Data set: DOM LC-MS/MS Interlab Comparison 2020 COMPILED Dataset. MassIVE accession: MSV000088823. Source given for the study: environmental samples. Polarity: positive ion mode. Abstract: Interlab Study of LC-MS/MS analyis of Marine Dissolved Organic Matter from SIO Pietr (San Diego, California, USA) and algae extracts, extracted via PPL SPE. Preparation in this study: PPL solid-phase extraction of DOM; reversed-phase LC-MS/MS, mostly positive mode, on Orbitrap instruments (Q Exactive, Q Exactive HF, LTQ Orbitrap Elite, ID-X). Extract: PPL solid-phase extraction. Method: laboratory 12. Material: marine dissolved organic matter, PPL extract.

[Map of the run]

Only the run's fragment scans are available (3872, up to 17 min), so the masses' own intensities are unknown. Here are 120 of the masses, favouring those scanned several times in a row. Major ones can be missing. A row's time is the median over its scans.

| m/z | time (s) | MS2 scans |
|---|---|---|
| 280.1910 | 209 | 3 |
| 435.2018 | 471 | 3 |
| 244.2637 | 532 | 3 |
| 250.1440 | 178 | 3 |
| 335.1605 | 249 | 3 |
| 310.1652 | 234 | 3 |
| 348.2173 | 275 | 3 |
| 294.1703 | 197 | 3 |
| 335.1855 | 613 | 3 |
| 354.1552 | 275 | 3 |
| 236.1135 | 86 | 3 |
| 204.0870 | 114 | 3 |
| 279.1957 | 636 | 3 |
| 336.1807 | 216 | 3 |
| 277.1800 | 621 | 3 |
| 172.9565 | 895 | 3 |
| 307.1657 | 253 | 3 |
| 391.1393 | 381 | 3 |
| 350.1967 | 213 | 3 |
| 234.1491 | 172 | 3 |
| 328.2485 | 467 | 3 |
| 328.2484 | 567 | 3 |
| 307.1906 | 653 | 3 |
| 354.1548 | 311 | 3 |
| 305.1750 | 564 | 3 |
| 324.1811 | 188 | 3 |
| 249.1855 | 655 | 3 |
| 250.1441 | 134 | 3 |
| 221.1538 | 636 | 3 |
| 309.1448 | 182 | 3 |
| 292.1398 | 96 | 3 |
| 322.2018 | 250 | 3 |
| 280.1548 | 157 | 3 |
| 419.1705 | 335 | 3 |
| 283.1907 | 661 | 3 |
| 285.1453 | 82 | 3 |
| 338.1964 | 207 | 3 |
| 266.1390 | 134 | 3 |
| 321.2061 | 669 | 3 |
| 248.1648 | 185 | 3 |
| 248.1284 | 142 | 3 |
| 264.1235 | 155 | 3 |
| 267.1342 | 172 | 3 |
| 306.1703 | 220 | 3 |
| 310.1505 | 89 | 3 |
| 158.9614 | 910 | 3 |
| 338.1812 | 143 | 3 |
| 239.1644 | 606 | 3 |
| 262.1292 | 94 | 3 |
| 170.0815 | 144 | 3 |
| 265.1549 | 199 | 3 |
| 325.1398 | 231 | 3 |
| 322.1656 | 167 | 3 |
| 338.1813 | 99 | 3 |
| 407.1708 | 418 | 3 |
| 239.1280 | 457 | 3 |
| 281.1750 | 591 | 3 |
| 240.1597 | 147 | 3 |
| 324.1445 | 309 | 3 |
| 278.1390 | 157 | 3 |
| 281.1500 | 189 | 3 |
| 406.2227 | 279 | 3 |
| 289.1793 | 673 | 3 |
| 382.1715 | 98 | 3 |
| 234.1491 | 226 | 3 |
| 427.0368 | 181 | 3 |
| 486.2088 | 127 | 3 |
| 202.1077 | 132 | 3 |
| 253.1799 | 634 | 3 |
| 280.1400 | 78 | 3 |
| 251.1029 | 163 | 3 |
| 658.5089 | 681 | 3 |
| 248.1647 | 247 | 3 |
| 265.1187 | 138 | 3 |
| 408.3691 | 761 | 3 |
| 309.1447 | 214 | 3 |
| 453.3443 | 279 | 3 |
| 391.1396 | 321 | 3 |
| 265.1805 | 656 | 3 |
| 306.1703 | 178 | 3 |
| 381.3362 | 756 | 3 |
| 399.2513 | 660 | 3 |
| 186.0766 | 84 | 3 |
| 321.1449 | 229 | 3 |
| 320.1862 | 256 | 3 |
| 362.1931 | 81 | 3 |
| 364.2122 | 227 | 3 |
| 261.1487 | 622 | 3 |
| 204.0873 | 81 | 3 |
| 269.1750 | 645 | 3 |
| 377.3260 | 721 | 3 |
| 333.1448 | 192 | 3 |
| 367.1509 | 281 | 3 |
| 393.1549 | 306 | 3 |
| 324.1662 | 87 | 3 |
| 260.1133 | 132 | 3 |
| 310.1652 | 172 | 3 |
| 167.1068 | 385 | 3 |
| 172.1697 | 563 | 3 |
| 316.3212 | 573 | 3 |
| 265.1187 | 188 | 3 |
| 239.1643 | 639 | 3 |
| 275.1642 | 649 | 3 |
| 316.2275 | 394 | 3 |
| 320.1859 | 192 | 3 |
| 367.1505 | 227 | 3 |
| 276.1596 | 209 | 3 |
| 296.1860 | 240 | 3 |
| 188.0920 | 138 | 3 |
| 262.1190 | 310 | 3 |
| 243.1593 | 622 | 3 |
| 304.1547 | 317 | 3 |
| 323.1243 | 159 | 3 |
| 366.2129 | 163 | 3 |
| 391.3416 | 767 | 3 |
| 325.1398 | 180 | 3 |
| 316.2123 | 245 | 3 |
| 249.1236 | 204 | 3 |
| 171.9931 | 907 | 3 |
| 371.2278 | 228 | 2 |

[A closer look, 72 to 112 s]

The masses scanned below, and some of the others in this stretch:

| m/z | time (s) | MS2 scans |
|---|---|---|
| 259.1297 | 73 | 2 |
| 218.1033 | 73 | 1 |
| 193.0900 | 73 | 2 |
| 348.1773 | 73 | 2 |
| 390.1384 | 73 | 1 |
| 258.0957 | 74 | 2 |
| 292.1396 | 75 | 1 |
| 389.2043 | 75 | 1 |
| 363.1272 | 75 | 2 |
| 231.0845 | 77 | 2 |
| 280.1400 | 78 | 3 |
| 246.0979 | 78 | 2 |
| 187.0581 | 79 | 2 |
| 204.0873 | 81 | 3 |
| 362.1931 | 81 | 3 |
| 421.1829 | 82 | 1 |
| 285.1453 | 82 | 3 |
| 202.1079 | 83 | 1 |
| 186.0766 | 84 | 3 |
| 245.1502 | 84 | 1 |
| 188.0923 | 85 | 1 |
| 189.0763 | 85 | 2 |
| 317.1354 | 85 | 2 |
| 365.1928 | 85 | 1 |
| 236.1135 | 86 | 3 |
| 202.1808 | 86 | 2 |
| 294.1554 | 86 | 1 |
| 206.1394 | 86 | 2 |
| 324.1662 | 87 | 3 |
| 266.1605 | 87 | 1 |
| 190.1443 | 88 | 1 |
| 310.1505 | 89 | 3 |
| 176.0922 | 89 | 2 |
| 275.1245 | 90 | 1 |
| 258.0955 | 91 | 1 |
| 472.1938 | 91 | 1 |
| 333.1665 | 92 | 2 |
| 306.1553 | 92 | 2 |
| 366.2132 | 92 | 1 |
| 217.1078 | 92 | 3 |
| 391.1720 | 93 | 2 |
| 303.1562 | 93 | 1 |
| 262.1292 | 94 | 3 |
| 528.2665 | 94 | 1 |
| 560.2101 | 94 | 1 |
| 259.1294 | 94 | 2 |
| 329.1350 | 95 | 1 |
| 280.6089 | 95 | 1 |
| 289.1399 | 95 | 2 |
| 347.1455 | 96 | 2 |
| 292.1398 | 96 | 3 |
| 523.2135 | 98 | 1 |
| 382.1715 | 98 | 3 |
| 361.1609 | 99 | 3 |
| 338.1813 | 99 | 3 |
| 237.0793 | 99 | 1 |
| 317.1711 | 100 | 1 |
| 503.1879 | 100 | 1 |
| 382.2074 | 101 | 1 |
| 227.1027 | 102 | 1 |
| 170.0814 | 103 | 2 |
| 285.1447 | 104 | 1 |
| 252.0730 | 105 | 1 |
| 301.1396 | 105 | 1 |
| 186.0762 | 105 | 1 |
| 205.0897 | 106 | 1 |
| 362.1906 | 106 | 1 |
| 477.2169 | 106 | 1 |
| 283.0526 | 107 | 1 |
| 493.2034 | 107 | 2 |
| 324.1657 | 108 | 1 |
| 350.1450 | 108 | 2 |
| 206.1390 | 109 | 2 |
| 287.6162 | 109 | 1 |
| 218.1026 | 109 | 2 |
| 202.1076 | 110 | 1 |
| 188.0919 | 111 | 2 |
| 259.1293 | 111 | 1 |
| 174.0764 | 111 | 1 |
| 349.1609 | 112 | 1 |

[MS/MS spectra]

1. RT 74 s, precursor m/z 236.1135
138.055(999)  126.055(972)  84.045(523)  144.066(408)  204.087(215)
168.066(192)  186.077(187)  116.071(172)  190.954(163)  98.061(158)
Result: Losses from the precursor: CH4O to 204.087. Fragments: 144.066 C6H10NO3+, 138.055 C7H8NO2+, 126.055 C6H8NO2+, 84.045 C4H6NO+. [M+H]+ of C9H17NO6; a weak lead is Methyl 2-acetamido-2-deoxy-glucopyranoside, COC1OC(CO)C(O)C(O)C1NC(C)=O or something close to it. Class: Organooxygen compounds.

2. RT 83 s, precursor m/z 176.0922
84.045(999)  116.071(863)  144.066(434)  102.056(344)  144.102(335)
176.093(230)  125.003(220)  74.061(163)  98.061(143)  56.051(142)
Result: Assigned product ions: 144.066 C6H10NO3+, 116.071 C5H10NO2+, 102.056 C4H8NO2+, 98.061 C5H8NO+, 84.045 C4H6NO+, 74.061 C3H8NO+. Ion C7H14NO4+, likely [M+H]+ of C7H13NO4; structure open. Class: Carboxylic acids and derivatives.

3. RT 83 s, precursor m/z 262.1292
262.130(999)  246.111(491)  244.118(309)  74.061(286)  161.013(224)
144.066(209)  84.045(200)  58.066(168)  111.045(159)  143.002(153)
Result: Fragments: 244.118 C11H18NO5+, 144.066 C6H10NO3+, 74.061 C3H8NO+. Ion formula probably C11H20NO6+.

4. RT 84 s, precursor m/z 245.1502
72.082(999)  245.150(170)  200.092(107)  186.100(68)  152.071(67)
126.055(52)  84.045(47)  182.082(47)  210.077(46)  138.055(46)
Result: Losses from the precursor: C2H7N to 200.092. Ion formula probably C11H21N2O4+. This ion alone may not settle the call.

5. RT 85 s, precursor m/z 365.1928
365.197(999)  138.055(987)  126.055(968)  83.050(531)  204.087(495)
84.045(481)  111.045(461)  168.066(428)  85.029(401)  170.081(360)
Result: Small ions: 126.055 C6H8NO2+, 111.045 C6H7O2+, 85.029 C4H5O2+, 84.045 C4H6NO+, 83.050 C5H7O+. Commonly read as 84.045 (glutamate or glutamine fragment), though other structures fit.

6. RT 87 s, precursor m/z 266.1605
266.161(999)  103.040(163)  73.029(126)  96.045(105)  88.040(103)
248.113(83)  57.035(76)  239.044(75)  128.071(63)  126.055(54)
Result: Ion formula probably C11H24NO6+. A better scan would help confirm this.
Ranked candidates for C11H24NO6 [M]+:
  C[N+](C)(C)CCOC1OC(CO)C(O)C(O)C1O, p=0.17
  C[N+](C)(C)CCOCC1OC(O)C(O)C(O)C1O, p=0.03
  none of these, p=0.80

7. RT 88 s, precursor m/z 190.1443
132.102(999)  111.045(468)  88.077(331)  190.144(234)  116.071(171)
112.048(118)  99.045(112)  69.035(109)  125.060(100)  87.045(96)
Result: Assigned product ions: 132.102 C6H14NO2+, 116.071 C5H10NO2+, 88.077 C4H10NO+. Ion formula probably C9H20NO3+.

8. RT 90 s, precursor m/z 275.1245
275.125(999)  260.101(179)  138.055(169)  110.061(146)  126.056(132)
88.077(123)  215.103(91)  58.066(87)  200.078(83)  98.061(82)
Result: Losses from the precursor: C2H4O2 to 215.103. Assigned product ions: 138.055 C7H8NO2+, 126.056 C6H8NO2+, 110.061 C6H8NO+, 88.077 C4H10NO+. Ion formula probably C11H19N2O6+.

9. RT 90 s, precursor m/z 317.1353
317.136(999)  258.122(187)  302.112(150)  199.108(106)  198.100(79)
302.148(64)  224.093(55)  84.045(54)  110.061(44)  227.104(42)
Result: Peaks explained: 224.093 C11H14NO4+, 199.108 C9H15N2O3+, 110.061 C6H8NO+, 84.045 C4H6NO+. Ion C13H21N2O7+, likely [M+H]+ of C13H20N2O7; structure open.

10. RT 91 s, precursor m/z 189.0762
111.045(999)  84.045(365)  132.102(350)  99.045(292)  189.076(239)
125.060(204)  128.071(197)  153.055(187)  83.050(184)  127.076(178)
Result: Losses from the precursor: 2 H2O to 153.055, CH2O2 + H2O to 125.060. Small ions: 111.045 C6H7O2+, 99.045 C5H7O2+, 84.045 C4H6NO+, 83.050 C5H7O+. Commonly read as 84.045 (glutamate or glutamine fragment), though other structures fit.

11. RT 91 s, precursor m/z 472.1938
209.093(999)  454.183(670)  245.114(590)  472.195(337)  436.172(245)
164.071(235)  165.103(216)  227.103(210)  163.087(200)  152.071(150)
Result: Losses from the precursor: H2O to 454.183, 2 H2O to 436.172. Ion formula probably C20H30N3O10+.

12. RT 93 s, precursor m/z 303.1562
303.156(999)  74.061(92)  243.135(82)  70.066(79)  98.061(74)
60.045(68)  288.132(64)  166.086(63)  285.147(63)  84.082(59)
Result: Losses from the precursor: H2O to 285.147, C2H4O2 to 243.135. Peaks explained: 243.135 C11H19N2O4+, 166.086 C9H12NO2+, 98.061 C5H8NO+, 74.061 C3H8NO+, 70.066 C4H8N+, 60.045 C2H6NO+. Ion formula probably C13H23N2O6+.

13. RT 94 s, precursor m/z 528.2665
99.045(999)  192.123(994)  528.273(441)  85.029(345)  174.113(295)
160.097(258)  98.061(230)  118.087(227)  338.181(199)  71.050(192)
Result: Fragment formulas: 192.123 C8H18NO4+, 174.113 C8H16NO3+, 99.045 C5H7O2+, 85.029 C4H5O2+. Ion C22H42NO13+, likely [M+H]+ of C22H41NO13; structure open. Class: Organooxygen compounds.

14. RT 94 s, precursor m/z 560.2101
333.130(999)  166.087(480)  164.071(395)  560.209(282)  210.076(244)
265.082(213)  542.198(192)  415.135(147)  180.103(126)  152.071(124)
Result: Candidate ion formulas, none certain: C23H34N3O13+ 0.10.

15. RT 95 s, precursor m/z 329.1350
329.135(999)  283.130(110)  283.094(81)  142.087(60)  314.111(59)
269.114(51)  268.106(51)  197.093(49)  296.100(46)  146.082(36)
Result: Fragment formulas: 283.130 C13H19N2O5+, 283.094 C12H15N2O6+, 269.114 C12H17N2O5+, 197.093 C9H13N2O3+, 146.082 C6H12NO3+, 142.087 C7H12NO2+. Ion C14H21N2O7+, likely [M+H]+ of C14H20N2O7; structure open. Class: Carboxylic acids and derivatives.
Ranked candidates for C14H20N2O7 [M+H]+:
  CC=C(NC1=C(OC)C(=NCC(=O)O)CC(O)(CO)C1)C(=O)O, p=0.35
  COC1=C(NCC(=O)O)CC(=CO)C=C1NC(C(=O)O)C(C)O, p=0.07
  none of these, p=0.58

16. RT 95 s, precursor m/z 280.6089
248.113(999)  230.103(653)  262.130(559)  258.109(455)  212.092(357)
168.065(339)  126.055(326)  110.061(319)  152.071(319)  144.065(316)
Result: Not annotated.

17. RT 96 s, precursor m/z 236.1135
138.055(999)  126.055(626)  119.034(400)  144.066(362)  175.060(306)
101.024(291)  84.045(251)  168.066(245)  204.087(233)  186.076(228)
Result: Losses from the precursor: CH4O to 204.087. Assigned product ions: 175.060 C7H11O5+, 144.066 C6H10NO3+, 138.055 C7H8NO2+, 126.055 C6H8NO2+, 119.034 C4H7O4+, 101.024 C4H5O3+. [M+H]+ of C9H17NO6; a weak lead is Methyl 2-acetamido-2-deoxy-glucopyranoside, COC1OC(CO)C(O)C(O)C1NC(C)=O or something close to it. Class: Organooxygen compounds.

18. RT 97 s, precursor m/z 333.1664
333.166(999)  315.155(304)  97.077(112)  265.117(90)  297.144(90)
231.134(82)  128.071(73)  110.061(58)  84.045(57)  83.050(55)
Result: Assigned product ions: 315.155 C14H23N2O6+, 297.144 C14H21N2O5+, 97.077 C5H9N2+. Ion C14H25N2O7+, likely [M+H]+ of C14H24N2O7; structure open.

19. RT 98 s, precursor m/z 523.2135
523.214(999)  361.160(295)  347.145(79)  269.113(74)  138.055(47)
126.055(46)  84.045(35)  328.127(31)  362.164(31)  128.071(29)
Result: Losses from the precursor: C6H10O5 to 361.160. Candidate ion formulas, none certain: C21H35N2O13+ 0.61. Assuming C21H35N2O13+: peaks explained: 361.160 C15H25N2O8+, 347.145 C14H23N2O8+, 269.113 C12H17N2O5+.

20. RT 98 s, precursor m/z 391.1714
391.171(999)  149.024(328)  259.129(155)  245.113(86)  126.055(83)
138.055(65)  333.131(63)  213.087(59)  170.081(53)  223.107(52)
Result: Losses from the precursor: C5H8O4 to 259.129, C6H10O4 to 245.113. Assigned ions: 259.129 C11H19N2O5+, 245.113 C10H17N2O5+, 149.024 C8H5O3+, 126.055 C6H8NO2+. Ion C16H27N2O9+, likely [M+H]+ of C16H26N2O9; structure open.

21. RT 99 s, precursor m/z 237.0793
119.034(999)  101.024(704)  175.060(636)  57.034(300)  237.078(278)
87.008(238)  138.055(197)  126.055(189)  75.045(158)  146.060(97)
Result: Small ions: 101.024 C4H5O3+, 87.008 C3H3O3+, 75.045 C3H7O2+, 57.034 C3H5O+. Candidate ion formulas, none certain: C9H17O5S+ 0.28.

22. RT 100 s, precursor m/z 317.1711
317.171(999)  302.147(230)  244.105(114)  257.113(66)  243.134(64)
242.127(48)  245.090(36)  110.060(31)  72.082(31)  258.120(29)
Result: Assigned ions: 257.113 C11H17N2O5+, 243.134 C11H19N2O4+, 110.060 C6H8NO+, 72.082 C4H10N+. Ion C14H25N2O6+, likely [M+H]+ of C14H24N2O6; structure open. Class: Carboxylic acids and derivatives.

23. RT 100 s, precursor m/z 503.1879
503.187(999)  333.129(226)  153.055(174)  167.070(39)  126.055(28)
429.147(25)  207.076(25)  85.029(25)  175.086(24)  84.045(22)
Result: Small ions: 85.029 C4H5O2+, 84.045 C4H6NO+. Candidate ion formulas, none certain: C21H31N2O12+ 0.45.

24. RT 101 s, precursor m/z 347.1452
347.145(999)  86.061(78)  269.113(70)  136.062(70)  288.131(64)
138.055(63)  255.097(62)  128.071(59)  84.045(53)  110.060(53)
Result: Peaks explained: 255.097 C11H15N2O5+, 138.055 C7H8NO2+, 136.062 C4H10NO4+, 128.071 C6H10NO2+, 86.061 C4H8NO+, 84.045 C4H6NO+. Ion C14H23N2O8+, likely [M+H]+ of C14H22N2O8; structure open.

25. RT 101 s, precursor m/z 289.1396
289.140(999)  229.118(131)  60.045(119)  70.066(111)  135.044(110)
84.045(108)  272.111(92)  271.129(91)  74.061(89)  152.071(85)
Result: Assigned ions: 271.129 C12H19N2O5+, 229.118 C10H17N2O4+, 135.044 C8H7O2+, 84.045 C4H6NO+, 70.066 C4H8N+, 60.045 C2H6NO+. Ion formula probably C12H21N2O6+.

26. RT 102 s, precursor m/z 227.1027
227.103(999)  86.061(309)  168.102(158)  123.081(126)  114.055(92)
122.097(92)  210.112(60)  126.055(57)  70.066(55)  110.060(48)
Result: Assigned product ions: 168.102 C9H14NO2+, 114.055 C5H8NO2+, 86.061 C4H8NO+. Ion C10H15N2O4+, likely [M+H]+ of C10H14N2O4; structure open.

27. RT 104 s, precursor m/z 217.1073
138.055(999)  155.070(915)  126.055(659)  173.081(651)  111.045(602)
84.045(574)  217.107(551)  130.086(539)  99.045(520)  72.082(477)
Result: Small ions: 111.045 C6H7O2+, 99.045 C5H7O2+, 84.045 C4H6NO+, 72.082 C4H10N+. Commonly read as 84.045 (glutamate or glutamine fragment), though other structures fit.

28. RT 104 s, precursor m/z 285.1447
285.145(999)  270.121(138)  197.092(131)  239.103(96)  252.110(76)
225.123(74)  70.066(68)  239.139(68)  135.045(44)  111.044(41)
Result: Assigned ions: 239.103 C11H15N2O4+, 225.123 C11H17N2O3+, 197.092 C9H13N2O3+, 70.066 C4H8N+. Ion formula probably C13H21N2O5+.

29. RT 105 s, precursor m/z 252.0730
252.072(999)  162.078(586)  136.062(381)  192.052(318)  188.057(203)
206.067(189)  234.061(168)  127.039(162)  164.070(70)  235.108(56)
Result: Losses from the precursor: CH2O2 to 206.067, C2H4O2 to 192.052, CH2O2 + H2O to 188.057.

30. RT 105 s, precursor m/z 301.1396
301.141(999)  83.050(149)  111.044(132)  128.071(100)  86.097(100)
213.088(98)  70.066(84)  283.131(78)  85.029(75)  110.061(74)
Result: Assigned product ions: 128.071 C6H10NO2+, 111.044 C6H7O2+, 83.050 C5H7O+. The ion is C13H21N2O6+.

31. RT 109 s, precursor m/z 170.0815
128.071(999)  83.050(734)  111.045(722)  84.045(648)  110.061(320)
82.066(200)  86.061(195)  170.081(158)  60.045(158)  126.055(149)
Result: Fragment formulas: 128.071 C6H10NO2+, 111.045 C6H7O2+, 83.050 C5H7O+. The ion is C8H12NO3+.

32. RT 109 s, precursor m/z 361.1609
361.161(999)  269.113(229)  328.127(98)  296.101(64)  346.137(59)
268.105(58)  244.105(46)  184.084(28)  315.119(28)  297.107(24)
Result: Fragments: 269.113 C12H17N2O5+, 268.105 C9H18NO8+. Ion C15H25N2O8+, likely [M+H]+ of C15H24N2O8; structure open. Class: Carboxylic acids and derivatives.

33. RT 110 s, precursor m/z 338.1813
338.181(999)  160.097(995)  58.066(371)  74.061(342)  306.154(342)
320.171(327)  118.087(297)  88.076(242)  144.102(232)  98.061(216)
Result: Fragment formulas: 160.097 C7H14NO3+, 58.066 C3H8N+. The ion is C14H28NO8+. Class: Organooxygen compounds.

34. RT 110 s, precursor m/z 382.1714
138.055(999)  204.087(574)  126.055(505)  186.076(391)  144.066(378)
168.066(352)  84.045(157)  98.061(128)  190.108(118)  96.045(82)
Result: Peaks explained: 204.087 C8H14NO5+, 138.055 C7H8NO2+. [M+H]+ of C15H27NO10; a weak lead is alpha-Fucp-(1->3)-GlcpNAcOMe, COC1OC(CO)C(O)C(OC2OC(C)C(O)C(O)C2O)C1NC(C)=O or something close to it. Class: Organooxygen compounds.

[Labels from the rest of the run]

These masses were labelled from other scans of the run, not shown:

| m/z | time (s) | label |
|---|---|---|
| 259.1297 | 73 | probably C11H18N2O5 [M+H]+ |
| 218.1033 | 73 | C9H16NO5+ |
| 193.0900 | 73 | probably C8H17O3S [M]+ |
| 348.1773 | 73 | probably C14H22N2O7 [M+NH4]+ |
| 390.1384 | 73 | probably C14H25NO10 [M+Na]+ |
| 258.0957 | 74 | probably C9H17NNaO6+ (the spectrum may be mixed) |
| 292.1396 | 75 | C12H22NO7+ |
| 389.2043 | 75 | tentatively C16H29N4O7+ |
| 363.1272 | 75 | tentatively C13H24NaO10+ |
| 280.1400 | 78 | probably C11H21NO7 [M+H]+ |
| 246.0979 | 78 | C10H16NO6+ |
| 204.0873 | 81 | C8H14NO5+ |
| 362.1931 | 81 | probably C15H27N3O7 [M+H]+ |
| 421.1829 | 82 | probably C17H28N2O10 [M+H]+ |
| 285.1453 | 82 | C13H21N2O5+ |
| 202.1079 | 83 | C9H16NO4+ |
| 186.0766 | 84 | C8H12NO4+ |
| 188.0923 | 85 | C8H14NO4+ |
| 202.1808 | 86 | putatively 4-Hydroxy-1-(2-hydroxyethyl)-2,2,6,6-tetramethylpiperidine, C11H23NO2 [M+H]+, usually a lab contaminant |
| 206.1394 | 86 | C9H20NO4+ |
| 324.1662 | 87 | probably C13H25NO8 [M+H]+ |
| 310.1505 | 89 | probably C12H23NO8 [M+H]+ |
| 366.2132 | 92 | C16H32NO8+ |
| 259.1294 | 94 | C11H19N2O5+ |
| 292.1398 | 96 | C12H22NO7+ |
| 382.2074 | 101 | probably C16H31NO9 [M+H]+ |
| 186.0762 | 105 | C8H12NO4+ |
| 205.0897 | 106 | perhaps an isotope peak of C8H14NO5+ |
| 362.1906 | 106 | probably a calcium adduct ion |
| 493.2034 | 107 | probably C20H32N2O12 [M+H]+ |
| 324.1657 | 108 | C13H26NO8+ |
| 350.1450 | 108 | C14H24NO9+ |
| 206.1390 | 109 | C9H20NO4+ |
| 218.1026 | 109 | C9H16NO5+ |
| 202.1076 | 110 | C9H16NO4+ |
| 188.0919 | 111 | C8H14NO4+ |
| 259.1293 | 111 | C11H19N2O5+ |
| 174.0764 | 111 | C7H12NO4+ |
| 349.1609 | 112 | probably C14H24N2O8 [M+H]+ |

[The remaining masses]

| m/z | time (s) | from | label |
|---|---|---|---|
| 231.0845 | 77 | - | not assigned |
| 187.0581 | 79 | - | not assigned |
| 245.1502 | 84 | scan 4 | tentatively C11H21N2O4+ |
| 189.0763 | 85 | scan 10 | not assigned |
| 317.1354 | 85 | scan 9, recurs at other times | probably C13H20N2O7 [M+H]+ (perhaps background, or a peak's tail) |
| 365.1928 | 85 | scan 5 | not assigned |
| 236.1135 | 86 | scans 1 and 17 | tentatively Methyl 2-acetamido-2-deoxy-glucopyranoside or an isomer, C9H17NO6 [M+H]+ |
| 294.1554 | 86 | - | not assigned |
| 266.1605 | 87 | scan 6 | tentatively C11H24NO6+ |
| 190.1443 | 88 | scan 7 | tentatively C9H20NO3+ |
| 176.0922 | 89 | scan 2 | probably C7H13NO4 [M+H]+ |
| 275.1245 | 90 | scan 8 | tentatively C11H19N2O6+ |
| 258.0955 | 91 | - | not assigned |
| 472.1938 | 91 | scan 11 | tentatively C20H30N3O10+ |
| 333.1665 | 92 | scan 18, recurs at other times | probably C14H24N2O7 [M+H]+ (perhaps background, or a peak's tail) |
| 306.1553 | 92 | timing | probably [M+H-H2O]+ of the molecule that gives 324.1662 (C13H25NO8) |
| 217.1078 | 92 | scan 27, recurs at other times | not assigned (perhaps background, or a peak's tail) |
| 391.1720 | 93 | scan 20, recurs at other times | probably C16H26N2O9 [M+H]+ (perhaps background, or a peak's tail) |
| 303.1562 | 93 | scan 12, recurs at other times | tentatively C13H23N2O6+ (perhaps background, or a peak's tail) |
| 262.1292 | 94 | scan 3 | tentatively C11H20NO6+ |
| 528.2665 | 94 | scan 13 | probably C22H41NO13 [M+H]+ |
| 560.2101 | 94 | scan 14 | not assigned |
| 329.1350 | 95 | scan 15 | probably C14H20N2O7 [M+H]+ |
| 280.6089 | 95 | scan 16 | not assigned |
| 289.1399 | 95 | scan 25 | tentatively C12H21N2O6+ |
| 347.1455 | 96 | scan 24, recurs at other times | probably C14H22N2O8 [M+H]+ (perhaps background, or a peak's tail) |
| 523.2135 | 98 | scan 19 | not assigned |
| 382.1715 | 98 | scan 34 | tentatively alpha-Fucp-(1->3)-GlcpNAcOMe or an isomer, C15H27NO10 [M+H]+ |
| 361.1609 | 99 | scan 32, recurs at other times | probably C15H24N2O8 [M+H]+ (perhaps background, or a peak's tail) |
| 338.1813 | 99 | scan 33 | C14H28NO8+ |
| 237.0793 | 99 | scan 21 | not assigned |
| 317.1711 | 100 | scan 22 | probably C14H24N2O6 [M+H]+ |
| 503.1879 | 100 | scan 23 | not assigned |
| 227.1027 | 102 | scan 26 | probably C10H14N2O4 [M+H]+ |
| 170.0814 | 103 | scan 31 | C8H12NO3+ |
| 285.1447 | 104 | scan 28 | tentatively C13H21N2O5+ |
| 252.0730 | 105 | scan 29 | not assigned |
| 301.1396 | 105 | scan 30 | C13H21N2O6+ |
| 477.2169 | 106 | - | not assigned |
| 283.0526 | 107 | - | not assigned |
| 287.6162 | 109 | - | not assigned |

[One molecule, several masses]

- At 87 s, 2 masses probably come from one molecule, C13H25NO8: 324.1662 [M+H]+ and 306.1553 [M+H-H2O]+.